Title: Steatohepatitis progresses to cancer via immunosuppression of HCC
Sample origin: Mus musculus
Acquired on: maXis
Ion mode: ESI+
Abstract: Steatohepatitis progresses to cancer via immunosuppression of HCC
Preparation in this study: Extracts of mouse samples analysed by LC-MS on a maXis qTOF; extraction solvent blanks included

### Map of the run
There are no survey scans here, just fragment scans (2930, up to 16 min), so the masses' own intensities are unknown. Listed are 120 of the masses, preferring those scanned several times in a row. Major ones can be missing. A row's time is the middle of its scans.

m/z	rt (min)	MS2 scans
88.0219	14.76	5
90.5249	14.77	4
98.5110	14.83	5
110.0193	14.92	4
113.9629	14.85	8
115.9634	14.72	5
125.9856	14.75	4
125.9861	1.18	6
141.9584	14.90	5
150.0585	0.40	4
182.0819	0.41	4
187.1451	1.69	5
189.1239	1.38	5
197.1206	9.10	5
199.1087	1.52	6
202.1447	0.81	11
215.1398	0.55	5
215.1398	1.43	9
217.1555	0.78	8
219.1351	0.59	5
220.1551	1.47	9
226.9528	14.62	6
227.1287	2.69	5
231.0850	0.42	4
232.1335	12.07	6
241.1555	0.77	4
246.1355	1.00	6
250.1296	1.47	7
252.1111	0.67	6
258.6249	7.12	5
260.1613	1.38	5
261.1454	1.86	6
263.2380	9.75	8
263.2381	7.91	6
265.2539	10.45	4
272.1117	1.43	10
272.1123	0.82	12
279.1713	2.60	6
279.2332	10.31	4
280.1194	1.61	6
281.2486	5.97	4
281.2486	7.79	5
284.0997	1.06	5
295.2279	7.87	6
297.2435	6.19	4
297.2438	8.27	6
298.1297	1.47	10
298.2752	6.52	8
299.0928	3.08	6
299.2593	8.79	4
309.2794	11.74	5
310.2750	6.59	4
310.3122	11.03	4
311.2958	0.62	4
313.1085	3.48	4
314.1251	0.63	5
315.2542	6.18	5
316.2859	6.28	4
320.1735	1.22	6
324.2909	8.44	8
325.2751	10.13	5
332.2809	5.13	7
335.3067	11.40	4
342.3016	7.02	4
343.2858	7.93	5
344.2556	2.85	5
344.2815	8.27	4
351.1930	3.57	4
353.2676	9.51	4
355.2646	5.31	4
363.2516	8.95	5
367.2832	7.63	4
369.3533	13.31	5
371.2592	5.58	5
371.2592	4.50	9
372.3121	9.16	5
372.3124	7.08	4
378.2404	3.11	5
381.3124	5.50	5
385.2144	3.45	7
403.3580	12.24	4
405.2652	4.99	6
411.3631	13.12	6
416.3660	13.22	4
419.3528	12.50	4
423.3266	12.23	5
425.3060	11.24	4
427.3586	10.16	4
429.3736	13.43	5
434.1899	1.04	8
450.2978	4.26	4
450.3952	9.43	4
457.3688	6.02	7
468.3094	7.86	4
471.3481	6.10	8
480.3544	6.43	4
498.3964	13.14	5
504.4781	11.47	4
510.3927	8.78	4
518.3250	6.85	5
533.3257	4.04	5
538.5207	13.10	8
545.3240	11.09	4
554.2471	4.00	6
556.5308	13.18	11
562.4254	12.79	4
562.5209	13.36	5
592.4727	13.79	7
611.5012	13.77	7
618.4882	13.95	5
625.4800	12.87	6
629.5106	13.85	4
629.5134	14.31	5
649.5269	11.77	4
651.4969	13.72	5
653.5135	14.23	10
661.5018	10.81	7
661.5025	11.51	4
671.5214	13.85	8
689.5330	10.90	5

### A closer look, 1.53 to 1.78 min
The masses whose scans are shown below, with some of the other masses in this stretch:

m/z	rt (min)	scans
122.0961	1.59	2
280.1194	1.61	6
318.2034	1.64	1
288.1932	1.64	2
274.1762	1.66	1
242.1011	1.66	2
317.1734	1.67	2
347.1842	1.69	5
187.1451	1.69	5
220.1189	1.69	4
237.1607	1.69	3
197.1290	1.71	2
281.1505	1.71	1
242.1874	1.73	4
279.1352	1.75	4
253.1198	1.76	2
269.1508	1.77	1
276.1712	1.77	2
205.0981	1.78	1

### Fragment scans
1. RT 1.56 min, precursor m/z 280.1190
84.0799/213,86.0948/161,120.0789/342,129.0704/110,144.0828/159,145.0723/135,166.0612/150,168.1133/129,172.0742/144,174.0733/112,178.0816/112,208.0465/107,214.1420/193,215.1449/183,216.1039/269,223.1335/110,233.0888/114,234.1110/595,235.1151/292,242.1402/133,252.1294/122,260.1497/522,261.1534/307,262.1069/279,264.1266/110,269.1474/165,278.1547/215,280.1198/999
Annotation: Precursor loses H2O to 262.1069. Fragments with one fitting formula: 129.0704 C10H9+, 84.0799 C5H10N+. Commonly read as 84.0799 (lysine or pipecolate immonium), though other structures fit.

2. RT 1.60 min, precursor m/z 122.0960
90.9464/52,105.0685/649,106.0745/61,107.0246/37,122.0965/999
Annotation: The ion is C8H12N+. A better scan would help confirm this.

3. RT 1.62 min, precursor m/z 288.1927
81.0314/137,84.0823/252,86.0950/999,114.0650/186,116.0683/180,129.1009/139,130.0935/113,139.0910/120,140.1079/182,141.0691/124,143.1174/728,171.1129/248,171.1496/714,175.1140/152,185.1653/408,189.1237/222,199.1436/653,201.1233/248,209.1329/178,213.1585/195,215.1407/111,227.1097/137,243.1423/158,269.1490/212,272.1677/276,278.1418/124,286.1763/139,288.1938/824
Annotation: Precursor loses C2H5NO2 to 213.1585. Fragments with one fitting formula: 171.1496 C9H19N2O+.

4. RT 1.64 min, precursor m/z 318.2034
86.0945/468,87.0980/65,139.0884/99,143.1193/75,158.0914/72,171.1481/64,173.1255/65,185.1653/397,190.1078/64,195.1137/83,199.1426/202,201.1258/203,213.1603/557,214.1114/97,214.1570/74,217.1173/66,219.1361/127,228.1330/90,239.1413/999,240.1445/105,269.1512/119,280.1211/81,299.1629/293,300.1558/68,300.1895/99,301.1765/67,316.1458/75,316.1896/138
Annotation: Tentative composition C14H28N3O5+.

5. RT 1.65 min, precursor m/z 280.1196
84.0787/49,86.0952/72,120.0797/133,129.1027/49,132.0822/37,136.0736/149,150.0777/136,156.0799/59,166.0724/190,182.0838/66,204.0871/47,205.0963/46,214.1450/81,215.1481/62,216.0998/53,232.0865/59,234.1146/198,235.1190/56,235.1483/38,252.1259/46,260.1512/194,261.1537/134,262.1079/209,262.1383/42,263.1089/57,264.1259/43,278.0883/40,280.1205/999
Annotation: Likely metal adduct ion. (p = 0.58)

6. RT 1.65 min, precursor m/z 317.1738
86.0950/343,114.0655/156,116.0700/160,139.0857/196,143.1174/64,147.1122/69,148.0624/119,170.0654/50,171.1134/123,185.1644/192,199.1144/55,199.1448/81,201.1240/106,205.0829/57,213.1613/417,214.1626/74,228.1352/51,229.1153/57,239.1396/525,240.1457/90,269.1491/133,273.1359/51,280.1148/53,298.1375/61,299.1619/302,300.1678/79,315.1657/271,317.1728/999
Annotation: Precursor loses H2O to 299.1619, C6H10O4 to 171.1134. Fragments with one fitting formula: 147.1122 C6H15N2O2+, 116.0700 C5H10NO2+, 114.0655 C4H8N3O+.

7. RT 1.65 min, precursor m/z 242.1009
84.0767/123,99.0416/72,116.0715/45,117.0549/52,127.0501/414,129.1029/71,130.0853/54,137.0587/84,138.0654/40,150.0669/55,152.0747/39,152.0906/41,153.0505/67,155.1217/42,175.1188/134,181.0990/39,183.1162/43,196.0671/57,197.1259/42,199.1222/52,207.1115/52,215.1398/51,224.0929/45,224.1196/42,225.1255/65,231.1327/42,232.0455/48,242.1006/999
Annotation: The ion is C9H17NNaO5+. Another ion of the same compound would help confirm this.

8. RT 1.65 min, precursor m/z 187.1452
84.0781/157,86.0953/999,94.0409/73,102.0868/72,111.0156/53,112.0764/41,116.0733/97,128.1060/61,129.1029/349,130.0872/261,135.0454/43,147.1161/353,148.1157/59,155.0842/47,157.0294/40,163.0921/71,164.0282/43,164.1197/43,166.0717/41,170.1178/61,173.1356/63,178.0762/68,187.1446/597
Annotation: The ion is C9H19N2O2+. A better scan would help confirm this.

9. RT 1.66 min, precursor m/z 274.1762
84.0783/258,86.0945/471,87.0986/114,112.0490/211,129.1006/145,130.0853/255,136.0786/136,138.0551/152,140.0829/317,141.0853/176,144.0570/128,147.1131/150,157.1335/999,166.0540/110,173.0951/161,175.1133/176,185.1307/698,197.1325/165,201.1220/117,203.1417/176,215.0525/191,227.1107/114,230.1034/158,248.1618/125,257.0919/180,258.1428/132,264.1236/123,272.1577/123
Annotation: Tentative composition C12H24N3O4+. A better scan would help confirm this.

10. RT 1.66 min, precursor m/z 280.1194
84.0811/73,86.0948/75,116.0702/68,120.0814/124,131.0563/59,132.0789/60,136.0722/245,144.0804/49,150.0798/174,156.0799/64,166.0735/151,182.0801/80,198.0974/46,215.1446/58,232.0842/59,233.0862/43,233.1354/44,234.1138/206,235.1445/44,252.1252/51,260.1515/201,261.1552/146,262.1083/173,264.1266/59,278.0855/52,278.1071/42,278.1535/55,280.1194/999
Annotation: Likely metal adduct ion. (p = 0.58)

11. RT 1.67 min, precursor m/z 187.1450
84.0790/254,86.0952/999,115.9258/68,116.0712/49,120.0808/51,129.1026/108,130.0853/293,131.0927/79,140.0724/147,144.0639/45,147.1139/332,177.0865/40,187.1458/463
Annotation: The ion is C9H19N2O2+. A better scan would help confirm this.

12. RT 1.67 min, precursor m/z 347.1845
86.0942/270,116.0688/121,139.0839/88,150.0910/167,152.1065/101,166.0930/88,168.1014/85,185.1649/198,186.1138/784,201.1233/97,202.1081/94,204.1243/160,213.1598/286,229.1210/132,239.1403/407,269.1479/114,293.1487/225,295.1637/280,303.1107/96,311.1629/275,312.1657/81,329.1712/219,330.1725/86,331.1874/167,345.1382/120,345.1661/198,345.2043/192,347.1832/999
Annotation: Tentative composition C15H27N2O7+. The call may need more than this one scan.

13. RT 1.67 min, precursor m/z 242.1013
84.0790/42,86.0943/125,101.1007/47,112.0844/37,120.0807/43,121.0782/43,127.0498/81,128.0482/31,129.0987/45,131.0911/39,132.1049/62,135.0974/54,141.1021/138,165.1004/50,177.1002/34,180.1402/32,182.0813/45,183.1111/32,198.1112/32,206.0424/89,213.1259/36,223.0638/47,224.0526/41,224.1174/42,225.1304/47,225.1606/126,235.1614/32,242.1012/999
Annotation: The ion is C9H17NNaO5+. Another ion of the same compound would help confirm this.

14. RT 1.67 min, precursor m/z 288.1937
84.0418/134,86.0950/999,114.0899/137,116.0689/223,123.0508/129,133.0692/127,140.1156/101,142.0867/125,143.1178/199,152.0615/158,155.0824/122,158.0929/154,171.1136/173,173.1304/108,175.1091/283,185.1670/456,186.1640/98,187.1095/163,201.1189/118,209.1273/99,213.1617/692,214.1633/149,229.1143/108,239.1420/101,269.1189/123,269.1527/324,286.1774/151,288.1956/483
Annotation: Tentative composition C13H26N3O4+. A better scan would help confirm this.

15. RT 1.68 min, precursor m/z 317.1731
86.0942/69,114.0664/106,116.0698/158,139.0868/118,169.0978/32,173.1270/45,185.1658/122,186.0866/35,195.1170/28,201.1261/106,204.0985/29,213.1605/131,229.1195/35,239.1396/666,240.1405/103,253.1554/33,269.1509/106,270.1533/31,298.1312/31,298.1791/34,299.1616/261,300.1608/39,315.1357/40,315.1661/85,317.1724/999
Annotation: Tentative composition C17H26NaO4+. (p = 0.59).
Peak assignments: 195.1170 = C15H15+ | 201.1261 = C14H17O+ | 229.1195 = C13H18NaO2+ (C4H8O2 lost) | 239.1396 = C15H20NaO+ (C2H6O3 lost) | 253.1554 = C16H22NaO+ (CH2O2 + H2O lost) | 269.1509 = C16H22NaO2+ (CH4O2 lost) | 299.1616 = C17H24NaO3+ (H2O lost)

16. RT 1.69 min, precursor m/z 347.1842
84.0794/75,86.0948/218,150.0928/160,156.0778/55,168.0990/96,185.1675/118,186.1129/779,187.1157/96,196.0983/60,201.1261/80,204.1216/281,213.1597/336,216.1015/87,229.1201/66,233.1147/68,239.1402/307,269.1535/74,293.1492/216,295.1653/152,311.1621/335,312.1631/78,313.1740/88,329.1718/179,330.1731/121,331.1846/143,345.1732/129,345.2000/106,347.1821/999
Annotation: Precursor loses H2O to 329.1718, 2 H2O to 311.1621, C6H10O4 to 201.1261.

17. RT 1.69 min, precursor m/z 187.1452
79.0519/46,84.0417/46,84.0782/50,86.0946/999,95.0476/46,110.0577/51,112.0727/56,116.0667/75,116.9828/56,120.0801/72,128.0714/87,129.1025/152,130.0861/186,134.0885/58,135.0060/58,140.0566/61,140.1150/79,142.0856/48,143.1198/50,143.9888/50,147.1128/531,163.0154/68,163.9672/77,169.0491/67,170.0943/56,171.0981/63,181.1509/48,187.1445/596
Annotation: Tentative composition C9H19N2O2+.

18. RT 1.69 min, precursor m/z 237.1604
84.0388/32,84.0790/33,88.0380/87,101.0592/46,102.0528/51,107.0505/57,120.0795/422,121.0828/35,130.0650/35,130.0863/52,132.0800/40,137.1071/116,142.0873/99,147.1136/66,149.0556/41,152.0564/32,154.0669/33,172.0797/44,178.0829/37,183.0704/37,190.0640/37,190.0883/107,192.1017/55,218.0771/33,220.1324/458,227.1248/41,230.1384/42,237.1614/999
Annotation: Precursor loses NH3 to 220.1324, C2H7N to 192.1017. Fragments with one fitting formula: 137.1071 C8H13N2+, 132.0800 C9H10N+, 130.0863 C6H12NO2+.

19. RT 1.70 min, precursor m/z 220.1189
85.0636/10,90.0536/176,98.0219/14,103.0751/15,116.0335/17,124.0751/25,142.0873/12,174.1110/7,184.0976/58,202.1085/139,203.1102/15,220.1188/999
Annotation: The ion is C9H18NO5+. A better scan would help confirm this.

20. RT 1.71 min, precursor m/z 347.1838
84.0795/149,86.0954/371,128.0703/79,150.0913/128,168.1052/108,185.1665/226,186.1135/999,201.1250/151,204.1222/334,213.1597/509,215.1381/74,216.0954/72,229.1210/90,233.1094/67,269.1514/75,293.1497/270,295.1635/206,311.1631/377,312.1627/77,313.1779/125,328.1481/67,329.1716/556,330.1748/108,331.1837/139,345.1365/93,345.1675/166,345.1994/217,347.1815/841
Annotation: Tentative composition C15H27N2O7+. The call may need more than this one scan.

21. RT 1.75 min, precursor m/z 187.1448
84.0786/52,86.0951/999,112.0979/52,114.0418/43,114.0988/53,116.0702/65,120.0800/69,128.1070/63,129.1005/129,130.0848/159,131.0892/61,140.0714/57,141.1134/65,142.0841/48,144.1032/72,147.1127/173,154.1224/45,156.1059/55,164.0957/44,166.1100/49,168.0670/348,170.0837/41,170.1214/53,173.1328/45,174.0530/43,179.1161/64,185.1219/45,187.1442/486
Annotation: Tentative composition C9H19N2O2+.

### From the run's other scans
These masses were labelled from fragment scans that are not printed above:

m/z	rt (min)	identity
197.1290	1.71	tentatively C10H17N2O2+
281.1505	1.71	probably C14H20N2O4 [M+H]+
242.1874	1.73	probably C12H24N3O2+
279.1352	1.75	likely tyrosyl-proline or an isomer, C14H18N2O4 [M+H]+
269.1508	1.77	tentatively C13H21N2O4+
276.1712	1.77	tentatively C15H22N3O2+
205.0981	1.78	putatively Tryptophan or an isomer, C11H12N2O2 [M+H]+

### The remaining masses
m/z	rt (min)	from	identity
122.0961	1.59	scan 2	probably C8H12N+
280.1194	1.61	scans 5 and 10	probably a metal adduct ion
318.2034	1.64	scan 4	tentatively C14H28N3O5+
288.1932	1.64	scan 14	tentatively C13H26N3O4+
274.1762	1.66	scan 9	tentatively C12H24N3O4+
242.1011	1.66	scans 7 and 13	probably C9H17NNaO5+
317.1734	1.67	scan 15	tentatively C17H26NaO4+
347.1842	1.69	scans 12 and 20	tentatively C15H27N2O7+
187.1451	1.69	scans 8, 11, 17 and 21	probably C9H19N2O2+
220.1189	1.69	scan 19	probably C9H18NO5+
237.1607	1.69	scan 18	not assigned
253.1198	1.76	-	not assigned